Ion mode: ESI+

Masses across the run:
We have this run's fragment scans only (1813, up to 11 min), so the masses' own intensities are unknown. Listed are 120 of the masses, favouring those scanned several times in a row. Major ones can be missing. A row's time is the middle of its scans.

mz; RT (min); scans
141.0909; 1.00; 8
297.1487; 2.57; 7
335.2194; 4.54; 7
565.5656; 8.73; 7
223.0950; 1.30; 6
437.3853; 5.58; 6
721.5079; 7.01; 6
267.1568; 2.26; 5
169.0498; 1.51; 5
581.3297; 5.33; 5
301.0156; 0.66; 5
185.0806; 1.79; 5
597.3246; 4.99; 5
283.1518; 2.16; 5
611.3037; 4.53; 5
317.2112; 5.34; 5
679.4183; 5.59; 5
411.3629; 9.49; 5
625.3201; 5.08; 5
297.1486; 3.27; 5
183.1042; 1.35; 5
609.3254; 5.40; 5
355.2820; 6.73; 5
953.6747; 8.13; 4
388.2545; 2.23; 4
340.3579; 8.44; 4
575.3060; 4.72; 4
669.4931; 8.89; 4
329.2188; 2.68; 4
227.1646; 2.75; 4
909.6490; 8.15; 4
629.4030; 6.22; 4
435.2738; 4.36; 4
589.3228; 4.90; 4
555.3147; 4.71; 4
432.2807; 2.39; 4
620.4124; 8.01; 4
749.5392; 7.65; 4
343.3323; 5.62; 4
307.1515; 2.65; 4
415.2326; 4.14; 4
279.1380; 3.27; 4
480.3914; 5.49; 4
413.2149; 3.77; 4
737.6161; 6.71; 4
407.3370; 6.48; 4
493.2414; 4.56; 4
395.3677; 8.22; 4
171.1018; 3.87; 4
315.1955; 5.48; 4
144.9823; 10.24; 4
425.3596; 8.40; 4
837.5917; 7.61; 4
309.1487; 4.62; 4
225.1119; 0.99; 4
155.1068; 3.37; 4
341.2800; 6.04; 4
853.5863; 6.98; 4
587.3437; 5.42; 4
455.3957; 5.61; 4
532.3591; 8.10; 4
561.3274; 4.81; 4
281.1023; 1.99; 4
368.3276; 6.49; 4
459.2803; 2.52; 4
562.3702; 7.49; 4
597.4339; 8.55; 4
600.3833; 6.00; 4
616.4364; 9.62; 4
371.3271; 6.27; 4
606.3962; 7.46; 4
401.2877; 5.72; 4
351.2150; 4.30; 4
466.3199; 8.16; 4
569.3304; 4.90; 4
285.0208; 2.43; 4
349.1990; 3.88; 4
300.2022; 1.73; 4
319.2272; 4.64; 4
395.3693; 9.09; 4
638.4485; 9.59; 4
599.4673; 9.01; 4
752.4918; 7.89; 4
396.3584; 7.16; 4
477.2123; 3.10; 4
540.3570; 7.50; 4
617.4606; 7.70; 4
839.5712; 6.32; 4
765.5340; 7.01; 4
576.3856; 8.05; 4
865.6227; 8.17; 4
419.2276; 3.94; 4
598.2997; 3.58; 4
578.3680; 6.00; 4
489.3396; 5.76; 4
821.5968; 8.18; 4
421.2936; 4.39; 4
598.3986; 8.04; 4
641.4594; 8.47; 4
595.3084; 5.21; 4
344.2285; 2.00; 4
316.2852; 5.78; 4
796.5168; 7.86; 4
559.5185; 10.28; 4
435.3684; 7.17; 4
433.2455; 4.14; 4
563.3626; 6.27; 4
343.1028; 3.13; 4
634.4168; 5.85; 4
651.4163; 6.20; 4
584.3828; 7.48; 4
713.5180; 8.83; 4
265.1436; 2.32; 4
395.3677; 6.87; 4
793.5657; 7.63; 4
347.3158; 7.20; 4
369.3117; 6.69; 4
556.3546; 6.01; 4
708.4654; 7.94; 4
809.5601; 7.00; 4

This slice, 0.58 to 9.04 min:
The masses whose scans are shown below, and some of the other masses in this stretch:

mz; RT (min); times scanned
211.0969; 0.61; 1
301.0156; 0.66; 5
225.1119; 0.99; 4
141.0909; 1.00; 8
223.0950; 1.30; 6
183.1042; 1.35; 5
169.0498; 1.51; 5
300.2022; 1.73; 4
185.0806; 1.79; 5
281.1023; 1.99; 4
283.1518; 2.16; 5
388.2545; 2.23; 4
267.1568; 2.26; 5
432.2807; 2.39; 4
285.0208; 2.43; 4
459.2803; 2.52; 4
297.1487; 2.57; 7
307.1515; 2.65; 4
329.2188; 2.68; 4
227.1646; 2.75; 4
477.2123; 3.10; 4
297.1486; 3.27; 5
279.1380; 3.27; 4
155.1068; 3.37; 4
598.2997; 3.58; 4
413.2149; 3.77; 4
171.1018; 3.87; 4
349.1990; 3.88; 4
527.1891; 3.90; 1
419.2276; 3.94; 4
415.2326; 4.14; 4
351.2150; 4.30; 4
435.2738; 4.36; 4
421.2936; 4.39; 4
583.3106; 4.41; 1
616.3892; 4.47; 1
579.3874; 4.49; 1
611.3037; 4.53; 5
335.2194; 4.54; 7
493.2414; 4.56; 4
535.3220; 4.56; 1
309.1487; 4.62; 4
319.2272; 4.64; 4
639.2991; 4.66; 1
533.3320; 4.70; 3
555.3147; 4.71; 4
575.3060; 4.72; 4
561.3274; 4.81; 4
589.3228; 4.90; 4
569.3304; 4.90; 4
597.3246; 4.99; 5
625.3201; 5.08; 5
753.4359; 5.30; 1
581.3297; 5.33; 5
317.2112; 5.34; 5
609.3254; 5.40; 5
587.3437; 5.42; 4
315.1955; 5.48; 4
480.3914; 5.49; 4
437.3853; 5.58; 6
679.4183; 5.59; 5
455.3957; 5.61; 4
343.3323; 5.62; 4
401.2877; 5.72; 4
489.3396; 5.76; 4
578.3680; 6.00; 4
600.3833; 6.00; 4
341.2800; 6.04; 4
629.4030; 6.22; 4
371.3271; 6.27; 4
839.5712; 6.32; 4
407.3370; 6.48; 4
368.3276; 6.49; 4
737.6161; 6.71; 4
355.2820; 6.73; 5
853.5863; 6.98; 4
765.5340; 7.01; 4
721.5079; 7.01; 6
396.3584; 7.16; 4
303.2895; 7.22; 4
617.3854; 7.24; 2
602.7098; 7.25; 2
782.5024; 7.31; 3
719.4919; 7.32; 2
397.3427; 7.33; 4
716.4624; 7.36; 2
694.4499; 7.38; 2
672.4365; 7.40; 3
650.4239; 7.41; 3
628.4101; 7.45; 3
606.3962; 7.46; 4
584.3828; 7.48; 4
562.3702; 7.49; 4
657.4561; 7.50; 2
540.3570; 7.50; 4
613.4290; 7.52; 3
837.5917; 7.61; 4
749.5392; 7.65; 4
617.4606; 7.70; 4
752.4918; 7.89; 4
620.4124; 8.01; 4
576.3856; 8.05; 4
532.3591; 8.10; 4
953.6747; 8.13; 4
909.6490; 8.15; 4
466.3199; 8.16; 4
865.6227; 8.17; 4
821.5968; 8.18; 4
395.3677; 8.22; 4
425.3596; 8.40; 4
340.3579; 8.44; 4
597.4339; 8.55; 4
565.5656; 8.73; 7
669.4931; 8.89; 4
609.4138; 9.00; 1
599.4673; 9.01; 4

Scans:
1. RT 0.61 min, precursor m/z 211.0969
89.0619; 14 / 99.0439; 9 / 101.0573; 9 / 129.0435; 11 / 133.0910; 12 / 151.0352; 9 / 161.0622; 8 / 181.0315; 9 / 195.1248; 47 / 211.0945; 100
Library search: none. No confident formula. By mass alone: 99.0439 C5H7O2+.

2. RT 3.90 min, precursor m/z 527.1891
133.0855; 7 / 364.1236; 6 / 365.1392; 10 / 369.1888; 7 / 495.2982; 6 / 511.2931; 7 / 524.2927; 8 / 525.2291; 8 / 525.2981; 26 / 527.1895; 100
Best ion formula, uncertain: C26H32NaO10+.

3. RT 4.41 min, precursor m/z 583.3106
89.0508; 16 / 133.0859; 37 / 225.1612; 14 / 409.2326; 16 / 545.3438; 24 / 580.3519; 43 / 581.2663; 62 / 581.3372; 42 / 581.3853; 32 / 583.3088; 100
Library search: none. No confident formula. By mass alone: 133.0859 C6H13O3+. Possible markers: 133.0859 (polyethylene glycol unit).

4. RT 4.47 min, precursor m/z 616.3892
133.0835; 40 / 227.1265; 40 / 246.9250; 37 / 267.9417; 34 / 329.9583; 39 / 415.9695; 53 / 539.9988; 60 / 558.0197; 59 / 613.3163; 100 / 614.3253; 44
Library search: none. No confident formula.

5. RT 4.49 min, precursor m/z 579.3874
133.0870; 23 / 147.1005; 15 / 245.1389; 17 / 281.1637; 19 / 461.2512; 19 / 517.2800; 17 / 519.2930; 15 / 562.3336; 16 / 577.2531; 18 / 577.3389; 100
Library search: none. No confident formula.

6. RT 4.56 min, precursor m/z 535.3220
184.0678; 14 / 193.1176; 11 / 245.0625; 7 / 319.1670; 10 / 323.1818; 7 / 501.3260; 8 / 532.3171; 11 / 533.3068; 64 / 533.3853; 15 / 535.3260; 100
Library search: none. No confident formula.

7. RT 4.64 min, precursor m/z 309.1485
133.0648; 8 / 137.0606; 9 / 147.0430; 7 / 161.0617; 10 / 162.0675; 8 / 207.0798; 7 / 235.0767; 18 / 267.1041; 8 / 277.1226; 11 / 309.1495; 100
The ion is C20H21O3+. This scan alone may not settle the call.

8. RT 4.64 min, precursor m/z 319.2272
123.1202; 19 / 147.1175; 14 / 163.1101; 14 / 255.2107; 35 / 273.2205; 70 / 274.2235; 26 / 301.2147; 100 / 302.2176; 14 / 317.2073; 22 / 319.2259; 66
Likely formula C20H30O3 ([M+H]+, ion C20H31O3+). This scan alone may not settle the call. Confidence 0.73.
Annotated peaks: 147.1175 C11H15+; 255.2107 C19H27+; 273.2205 C19H29O+; 301.2147 C20H29O2+; 319.2259 C20H31O3+ (precursor)

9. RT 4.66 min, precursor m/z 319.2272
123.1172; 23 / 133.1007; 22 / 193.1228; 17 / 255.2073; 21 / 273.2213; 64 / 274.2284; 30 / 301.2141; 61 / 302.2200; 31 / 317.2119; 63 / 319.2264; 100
The ion is C20H31O3+. This scan alone may not settle the call.

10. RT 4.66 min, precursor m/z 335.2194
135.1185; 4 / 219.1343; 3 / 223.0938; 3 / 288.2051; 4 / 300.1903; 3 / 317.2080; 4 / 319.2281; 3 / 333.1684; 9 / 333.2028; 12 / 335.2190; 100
Best ion formula, uncertain: C18H32NaO4+.

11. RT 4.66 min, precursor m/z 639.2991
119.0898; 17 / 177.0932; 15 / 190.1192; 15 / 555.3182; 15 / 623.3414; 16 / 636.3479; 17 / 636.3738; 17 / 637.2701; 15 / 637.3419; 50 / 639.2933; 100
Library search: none. No confident formula.

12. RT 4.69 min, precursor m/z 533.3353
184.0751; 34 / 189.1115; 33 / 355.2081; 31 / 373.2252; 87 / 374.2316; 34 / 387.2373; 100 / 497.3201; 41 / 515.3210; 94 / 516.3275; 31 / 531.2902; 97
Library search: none. No confident formula.

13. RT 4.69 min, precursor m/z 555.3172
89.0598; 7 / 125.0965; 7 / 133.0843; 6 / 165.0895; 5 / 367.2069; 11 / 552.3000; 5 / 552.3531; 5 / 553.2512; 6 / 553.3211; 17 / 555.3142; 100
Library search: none. No confident formula. By mass alone: 125.0965 C8H13O+, 89.0598 C4H9O2+. Possible markers: 89.0598 (polyethylene glycol unit).

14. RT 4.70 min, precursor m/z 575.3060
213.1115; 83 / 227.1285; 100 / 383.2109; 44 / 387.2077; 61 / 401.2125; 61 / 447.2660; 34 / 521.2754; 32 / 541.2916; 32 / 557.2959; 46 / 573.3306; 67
Best ion formula, uncertain: C28H47O12+. This scan alone may not settle the call.

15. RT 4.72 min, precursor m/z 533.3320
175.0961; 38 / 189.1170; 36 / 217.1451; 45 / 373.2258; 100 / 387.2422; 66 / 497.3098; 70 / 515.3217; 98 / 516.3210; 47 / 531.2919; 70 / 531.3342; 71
Best ion formula, uncertain: C27H49O10+. This scan alone may not settle the call.

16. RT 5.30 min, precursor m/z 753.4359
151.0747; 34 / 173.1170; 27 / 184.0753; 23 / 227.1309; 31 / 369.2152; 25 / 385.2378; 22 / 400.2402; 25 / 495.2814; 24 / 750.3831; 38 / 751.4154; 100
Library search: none. No confident formula. By mass alone: 173.1170 C9H17O3+.

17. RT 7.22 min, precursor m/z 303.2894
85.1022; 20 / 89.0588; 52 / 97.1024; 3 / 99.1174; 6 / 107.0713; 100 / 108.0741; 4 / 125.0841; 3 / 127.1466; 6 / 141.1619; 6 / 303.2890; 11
Best ion formula, uncertain: C18H39O3+. This scan alone may not settle the call.

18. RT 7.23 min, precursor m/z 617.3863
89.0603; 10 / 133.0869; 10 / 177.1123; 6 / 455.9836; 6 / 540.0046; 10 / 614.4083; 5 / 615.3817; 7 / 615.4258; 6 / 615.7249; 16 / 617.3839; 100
Best ion formula, uncertain: C30H58NaO11+. The call may need more than this one scan.

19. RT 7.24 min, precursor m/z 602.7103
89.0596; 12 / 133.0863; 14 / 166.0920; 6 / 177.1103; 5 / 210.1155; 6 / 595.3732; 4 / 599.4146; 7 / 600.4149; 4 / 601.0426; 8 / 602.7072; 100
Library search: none. No confident formula. By mass alone: 133.0863 C6H13O3+, 89.0596 C4H9O2+. Possible markers: 133.0863 (polyethylene glycol unit), 89.0596 (polyethylene glycol unit).

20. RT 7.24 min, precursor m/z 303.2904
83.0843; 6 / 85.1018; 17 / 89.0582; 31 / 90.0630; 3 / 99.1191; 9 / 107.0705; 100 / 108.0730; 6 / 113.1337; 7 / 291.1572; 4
Best ion formula, uncertain: C18H39O3+. This scan alone may not settle the call. Confidence 0.76.
Candidates for C18H38O3 [M+H]+, with the chance of each: 2-(2-tetradecoxyethoxy)ethanol, CCCCCCCCCCCCCCOCCOCCO, p=10%; 2-methoxy-3-tetradecoxypropan-1-ol, CCCCCCCCCCCCCCOCC(CO)OC, p=6%; 2-(2-tetradecan-4-yloxyethoxy)ethanol, CCCCCCCCCCC(CCC)OCCOCCO, p=5%; 2-(2-tetradecan-7-yloxyethoxy)ethanol, CCCCCCCC(CCCCCC)OCCOCCO, p=3%; 2-[2-(8-ethyldodecan-6-yloxy)ethoxy]ethanol, CCCCCC(CC(CC)CCCC)OCCOCCO, p=3%; not listed, p=73%
Annotated peaks: 85.1018 C6H13+; 107.0705 C4H11O3+

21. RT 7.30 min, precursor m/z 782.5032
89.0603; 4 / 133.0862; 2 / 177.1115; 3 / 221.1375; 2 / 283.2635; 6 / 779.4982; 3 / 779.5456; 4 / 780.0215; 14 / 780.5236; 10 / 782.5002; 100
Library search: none. No confident formula. By mass alone: 133.0862 C6H13O3+, 89.0603 C4H9O2+. Possible markers: 133.0862 (polyethylene glycol unit), 89.0603 (polyethylene glycol unit).

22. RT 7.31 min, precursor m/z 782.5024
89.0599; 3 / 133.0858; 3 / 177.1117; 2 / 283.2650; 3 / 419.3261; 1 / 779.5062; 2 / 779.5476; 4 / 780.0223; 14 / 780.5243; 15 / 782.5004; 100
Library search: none. No confident formula. By mass alone: 133.0858 C6H13O3+, 89.0599 C4H9O2+. Possible markers: 133.0858 (polyethylene glycol unit), 89.0599 (polyethylene glycol unit).

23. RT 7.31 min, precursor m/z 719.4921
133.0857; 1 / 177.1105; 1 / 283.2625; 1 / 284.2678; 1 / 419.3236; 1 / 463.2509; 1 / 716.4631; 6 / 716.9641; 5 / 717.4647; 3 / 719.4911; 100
Best ion formula, uncertain: C36H72NaO12+.

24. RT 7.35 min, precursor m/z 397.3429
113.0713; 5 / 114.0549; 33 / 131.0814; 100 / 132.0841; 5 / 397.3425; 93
Likely formula C23H44N2O3 ([M+H]+, ion C23H45N2O3+). Confidence 0.79.
Candidates for C23H44N2O3 [M+H]+, with the chance of each: CCCCCCCCCCCCCCCCCC(=O)NCCN1CCOC1=O (in silico), p=16%; not listed, p=84%
Annotated peaks: 113.0713 C5H9N2O+; 114.0549 C5H8NO2+; 131.0814 C5H11N2O2+; 397.3425 C23H45N2O3+ (precursor)

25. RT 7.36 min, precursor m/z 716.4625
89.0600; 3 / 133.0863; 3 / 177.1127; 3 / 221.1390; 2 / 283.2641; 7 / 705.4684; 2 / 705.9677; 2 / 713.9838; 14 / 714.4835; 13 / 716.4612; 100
Best ion formula, uncertain: C34H70NO12S+. This scan alone may not settle the call.

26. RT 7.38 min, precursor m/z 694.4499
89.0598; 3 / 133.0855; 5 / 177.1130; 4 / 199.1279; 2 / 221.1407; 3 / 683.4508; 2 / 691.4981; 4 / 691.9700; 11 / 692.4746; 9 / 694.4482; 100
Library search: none. No confident formula. By mass alone: 89.0598 C4H9O2+. Possible markers: 89.0598 (polyethylene glycol unit).

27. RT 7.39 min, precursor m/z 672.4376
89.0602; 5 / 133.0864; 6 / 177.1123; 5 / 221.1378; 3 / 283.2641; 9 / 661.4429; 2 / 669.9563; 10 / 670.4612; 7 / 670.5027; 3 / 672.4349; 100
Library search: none. No confident formula. By mass alone: 133.0864 C6H13O3+, 89.0602 C4H9O2+. Possible markers: 133.0864 (polyethylene glycol unit), 89.0602 (polyethylene glycol unit).

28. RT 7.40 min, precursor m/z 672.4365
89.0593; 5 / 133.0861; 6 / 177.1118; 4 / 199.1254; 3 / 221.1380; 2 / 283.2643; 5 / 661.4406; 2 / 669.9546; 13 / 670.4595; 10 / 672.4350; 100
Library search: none. No confident formula. By mass alone: 133.0861 C6H13O3+, 89.0593 C4H9O2+. Possible markers: 133.0861 (polyethylene glycol unit), 89.0593 (polyethylene glycol unit).

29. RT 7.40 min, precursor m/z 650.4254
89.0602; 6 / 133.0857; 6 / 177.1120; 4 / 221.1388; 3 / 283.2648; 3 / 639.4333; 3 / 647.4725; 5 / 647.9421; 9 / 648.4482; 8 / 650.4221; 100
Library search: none. No confident formula. By mass alone: 133.0857 C6H13O3+, 89.0602 C4H9O2+. Possible markers: 133.0857 (polyethylene glycol unit), 89.0602 (polyethylene glycol unit).

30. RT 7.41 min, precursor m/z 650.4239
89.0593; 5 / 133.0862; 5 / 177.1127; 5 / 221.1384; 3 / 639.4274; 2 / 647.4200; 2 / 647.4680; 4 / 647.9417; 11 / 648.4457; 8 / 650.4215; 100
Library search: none. No confident formula. By mass alone: 133.0862 C6H13O3+, 89.0593 C4H9O2+. Possible markers: 133.0862 (polyethylene glycol unit), 89.0593 (polyethylene glycol unit).

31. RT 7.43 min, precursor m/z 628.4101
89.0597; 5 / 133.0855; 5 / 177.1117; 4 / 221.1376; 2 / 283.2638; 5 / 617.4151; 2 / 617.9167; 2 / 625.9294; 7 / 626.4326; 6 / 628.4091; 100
Best ion formula, uncertain: C30H62NO10S+. This scan alone may not settle the call. Confidence 0.71.
Candidates for C30H58O10S [M+NH4]+, with the chance of each: CCCCCCCCC=CCCCCCCCCOCCOCCOCCOCCOCCOC(=O)CS(=O)(=O)O, p=27%; not listed, p=73%
Annotated peaks: 89.0597 C4H9O2+; 133.0855 C6H13O3+; 177.1117 C8H17O4+; 221.1376 C10H21O5+; 283.2638 C18H35O2+; 628.4091 C30H62NO10S+ (precursor)

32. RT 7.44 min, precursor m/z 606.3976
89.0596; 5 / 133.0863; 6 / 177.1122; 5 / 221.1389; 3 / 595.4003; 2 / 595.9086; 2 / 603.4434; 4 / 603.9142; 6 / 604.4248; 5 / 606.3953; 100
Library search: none. No confident formula. By mass alone: 133.0863 C6H13O3+, 89.0596 C4H9O2+. Possible markers: 133.0863 (polyethylene glycol unit), 89.0596 (polyethylene glycol unit).

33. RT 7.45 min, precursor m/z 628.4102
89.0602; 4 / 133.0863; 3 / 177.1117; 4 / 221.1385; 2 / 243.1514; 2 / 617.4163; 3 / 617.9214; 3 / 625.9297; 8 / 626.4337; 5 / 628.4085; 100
Best ion formula, uncertain: C30H62NO10S+. This scan alone may not settle the call.

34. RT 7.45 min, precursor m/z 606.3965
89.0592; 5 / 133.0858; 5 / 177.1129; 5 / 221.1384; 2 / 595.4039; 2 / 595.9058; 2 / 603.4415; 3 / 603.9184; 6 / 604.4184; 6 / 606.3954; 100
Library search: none. No confident formula. By mass alone: 133.0858 C6H13O3+, 89.0592 C4H9O2+. Possible markers: 133.0858 (polyethylene glycol unit), 89.0592 (polyethylene glycol unit).

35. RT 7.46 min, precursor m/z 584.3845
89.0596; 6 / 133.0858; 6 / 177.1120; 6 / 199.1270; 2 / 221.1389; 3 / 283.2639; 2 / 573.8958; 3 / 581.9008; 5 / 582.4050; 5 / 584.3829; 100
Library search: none. No confident formula. By mass alone: 133.0858 C6H13O3+, 89.0596 C4H9O2+. Possible markers: 133.0858 (polyethylene glycol unit), 89.0596 (polyethylene glycol unit).

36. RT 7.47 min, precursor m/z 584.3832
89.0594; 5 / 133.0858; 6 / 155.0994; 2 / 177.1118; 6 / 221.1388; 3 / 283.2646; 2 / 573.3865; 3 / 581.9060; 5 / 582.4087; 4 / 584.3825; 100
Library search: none. No confident formula. By mass alone: 133.0858 C6H13O3+, 89.0594 C4H9O2+. Possible markers: 133.0858 (polyethylene glycol unit), 89.0594 (polyethylene glycol unit).

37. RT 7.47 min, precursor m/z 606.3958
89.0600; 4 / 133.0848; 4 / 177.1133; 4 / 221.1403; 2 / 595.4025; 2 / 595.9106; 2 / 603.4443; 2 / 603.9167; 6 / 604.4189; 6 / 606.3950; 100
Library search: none. No confident formula. By mass alone: 89.0600 C4H9O2+. Possible markers: 89.0600 (polyethylene glycol unit).

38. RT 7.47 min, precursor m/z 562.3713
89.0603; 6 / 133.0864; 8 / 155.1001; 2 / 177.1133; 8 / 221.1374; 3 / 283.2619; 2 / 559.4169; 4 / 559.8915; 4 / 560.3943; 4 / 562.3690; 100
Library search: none. No confident formula. By mass alone: 133.0864 C6H13O3+, 89.0603 C4H9O2+. Possible markers: 133.0864 (polyethylene glycol unit), 89.0603 (polyethylene glycol unit).

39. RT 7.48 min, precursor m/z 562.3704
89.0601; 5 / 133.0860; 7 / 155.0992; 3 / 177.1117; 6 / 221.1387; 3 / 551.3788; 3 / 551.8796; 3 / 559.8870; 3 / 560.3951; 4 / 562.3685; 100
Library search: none. No confident formula. By mass alone: 133.0860 C6H13O3+, 89.0601 C4H9O2+. Possible markers: 133.0860 (polyethylene glycol unit), 89.0601 (polyethylene glycol unit).

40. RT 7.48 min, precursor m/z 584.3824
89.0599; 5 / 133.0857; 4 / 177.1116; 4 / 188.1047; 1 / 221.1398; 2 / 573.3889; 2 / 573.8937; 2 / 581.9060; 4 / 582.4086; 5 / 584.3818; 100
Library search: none. No confident formula. By mass alone: 133.0857 C6H13O3+, 89.0599 C4H9O2+. Possible markers: 133.0857 (polyethylene glycol unit), 89.0599 (polyethylene glycol unit).

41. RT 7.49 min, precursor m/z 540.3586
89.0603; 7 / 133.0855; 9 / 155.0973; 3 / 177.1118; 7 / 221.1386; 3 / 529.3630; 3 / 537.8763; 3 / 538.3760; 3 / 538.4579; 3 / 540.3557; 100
Best ion formula, uncertain: C28H52NaO8+. The selected precursor is its M+1 isotope peak.

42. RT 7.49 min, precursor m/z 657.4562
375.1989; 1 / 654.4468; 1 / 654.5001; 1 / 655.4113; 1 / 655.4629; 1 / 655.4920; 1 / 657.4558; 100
Best ion formula, uncertain: C34H66NaO10+. This scan alone may not settle the call.

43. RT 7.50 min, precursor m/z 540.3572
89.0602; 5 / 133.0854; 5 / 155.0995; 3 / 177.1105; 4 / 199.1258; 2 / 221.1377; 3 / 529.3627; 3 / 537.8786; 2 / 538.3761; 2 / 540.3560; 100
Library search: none. No confident formula. By mass alone: 89.0602 C4H9O2+. Possible markers: 89.0602 (polyethylene glycol unit).

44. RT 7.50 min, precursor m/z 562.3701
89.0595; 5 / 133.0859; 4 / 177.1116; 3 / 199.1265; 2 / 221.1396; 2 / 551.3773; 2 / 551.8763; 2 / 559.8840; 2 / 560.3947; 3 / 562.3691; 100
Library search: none. No confident formula. By mass alone: 133.0859 C6H13O3+, 89.0595 C4H9O2+. Possible markers: 133.0859 (polyethylene glycol unit), 89.0595 (polyethylene glycol unit).

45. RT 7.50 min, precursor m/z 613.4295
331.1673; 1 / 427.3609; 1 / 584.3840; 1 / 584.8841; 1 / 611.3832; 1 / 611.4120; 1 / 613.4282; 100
Best ion formula, uncertain: C32H62NaO9+. This scan alone may not settle the call.

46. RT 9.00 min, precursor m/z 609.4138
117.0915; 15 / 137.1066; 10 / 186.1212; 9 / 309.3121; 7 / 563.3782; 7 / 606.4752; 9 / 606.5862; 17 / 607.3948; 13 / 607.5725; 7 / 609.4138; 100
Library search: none. No confident formula. By mass alone: 137.1066 C8H13N2+, 117.0915 C6H13O2+.

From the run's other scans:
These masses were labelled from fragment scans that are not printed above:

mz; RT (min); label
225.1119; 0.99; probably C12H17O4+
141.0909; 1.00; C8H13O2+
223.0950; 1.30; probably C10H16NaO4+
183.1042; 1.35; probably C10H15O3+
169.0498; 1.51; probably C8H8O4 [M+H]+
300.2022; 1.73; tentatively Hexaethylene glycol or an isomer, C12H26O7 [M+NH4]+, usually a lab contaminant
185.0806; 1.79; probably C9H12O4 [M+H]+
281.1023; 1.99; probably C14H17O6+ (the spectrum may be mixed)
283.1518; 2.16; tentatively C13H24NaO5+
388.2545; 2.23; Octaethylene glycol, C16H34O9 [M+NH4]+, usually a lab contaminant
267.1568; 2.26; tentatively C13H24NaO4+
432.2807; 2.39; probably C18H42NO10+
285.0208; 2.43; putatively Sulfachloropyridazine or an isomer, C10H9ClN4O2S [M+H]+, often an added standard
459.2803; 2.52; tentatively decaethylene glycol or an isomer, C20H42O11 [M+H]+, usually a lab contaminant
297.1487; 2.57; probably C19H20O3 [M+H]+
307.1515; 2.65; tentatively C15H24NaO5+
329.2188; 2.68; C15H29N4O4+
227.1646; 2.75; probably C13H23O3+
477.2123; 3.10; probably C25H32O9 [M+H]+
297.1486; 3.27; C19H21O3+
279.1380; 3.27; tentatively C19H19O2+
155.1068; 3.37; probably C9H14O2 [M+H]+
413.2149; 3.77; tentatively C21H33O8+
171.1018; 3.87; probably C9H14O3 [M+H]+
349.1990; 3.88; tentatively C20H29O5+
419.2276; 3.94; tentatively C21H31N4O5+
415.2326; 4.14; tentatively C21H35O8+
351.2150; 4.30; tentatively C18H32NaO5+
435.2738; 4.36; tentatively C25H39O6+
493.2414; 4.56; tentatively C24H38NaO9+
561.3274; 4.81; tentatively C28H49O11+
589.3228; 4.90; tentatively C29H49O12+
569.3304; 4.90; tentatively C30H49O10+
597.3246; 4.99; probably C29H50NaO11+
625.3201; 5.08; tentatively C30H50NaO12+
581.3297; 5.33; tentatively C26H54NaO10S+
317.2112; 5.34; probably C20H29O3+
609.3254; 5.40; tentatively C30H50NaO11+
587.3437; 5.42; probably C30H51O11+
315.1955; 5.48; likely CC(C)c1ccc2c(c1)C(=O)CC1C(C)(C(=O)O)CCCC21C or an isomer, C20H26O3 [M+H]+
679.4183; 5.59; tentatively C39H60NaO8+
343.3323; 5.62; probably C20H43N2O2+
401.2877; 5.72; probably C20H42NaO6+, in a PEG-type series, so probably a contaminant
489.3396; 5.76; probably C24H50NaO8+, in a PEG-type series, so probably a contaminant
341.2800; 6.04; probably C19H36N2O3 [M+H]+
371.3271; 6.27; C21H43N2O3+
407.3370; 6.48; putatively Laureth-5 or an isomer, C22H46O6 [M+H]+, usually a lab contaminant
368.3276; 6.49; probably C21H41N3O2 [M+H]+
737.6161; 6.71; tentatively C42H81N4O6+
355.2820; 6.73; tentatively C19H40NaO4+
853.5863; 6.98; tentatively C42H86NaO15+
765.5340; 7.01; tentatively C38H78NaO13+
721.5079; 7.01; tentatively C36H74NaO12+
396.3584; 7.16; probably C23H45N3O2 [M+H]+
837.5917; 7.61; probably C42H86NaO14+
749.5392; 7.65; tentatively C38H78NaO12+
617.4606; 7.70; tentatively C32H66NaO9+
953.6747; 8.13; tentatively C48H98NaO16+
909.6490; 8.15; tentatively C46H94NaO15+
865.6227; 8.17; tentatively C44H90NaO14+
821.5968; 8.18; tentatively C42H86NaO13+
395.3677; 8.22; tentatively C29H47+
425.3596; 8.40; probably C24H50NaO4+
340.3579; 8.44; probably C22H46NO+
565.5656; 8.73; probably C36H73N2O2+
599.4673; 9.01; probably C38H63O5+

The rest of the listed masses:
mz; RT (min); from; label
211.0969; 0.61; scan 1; no label
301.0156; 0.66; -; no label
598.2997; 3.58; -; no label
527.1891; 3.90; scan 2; tentatively C26H32NaO10+
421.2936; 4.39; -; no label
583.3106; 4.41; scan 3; no label
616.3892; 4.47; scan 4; no label
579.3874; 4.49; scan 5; no label
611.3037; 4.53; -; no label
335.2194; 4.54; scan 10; tentatively C18H32NaO4+
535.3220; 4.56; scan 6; no label
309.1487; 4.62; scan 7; probably C20H21O3+
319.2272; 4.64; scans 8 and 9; probably C20H30O3 [M+H]+
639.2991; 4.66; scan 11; no label
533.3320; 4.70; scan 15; tentatively C27H49O10+
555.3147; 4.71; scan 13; no label
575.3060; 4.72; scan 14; tentatively C28H47O12+
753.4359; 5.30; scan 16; no label
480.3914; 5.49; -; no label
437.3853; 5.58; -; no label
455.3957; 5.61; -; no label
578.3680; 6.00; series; likely an ethoxylated polymer, one of a series with steps of C2H4O
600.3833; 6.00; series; likely an ethoxylated polymer, one of a series with steps of C2H4O
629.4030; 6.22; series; likely an ethoxylated polymer, one of a series with steps of C2H4O
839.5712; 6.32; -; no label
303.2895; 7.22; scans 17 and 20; tentatively C18H39O3+
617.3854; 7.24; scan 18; tentatively C30H58NaO11+, in a PEG-type series, so probably a contaminant
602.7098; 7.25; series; likely an ethoxylated polymer, one of a series with steps of C2H4O
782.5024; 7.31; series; likely an ethoxylated polymer, one of a series with steps of C2H4O
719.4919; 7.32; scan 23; tentatively C36H72NaO12+
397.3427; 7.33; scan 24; probably C23H44N2O3 [M+H]+
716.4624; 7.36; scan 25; tentatively C34H70NO12S+, in a PEG-type series, so probably a contaminant
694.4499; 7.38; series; likely an ethoxylated polymer, one of a series with steps of C2H4O
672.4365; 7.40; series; likely an ethoxylated polymer, one of a series with steps of C2H4O
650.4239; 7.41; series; likely an ethoxylated polymer, one of a series with steps of C2H4O
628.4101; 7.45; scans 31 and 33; tentatively C30H62NO10S+, in a PEG-type series, so probably a contaminant
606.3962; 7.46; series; likely an ethoxylated polymer, one of a series with steps of C2H4O
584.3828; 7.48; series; likely an ethoxylated polymer, one of a series with steps of C2H4O
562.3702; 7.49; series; likely an ethoxylated polymer, one of a series with steps of C2H4O
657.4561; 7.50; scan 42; tentatively C34H66NaO10+
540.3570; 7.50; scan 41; perhaps an isotope peak of C28H52NaO8+, in a PEG-type series, so probably a contaminant
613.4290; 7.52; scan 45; tentatively C32H62NaO9+
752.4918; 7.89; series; likely an ethoxylated polymer, one of a series with steps of C2H4O
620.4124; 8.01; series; likely an ethoxylated polymer, one of a series with steps of C2H4O
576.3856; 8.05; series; likely an ethoxylated polymer, one of a series with steps of C2H4O
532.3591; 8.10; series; likely an ethoxylated polymer, one of a series with steps of C2H4O
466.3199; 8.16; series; likely an ethoxylated polymer, one of a series with steps of C2H4O
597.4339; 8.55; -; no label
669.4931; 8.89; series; likely an ethoxylated polymer, one of a series with steps of C2H4O
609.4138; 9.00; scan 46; no label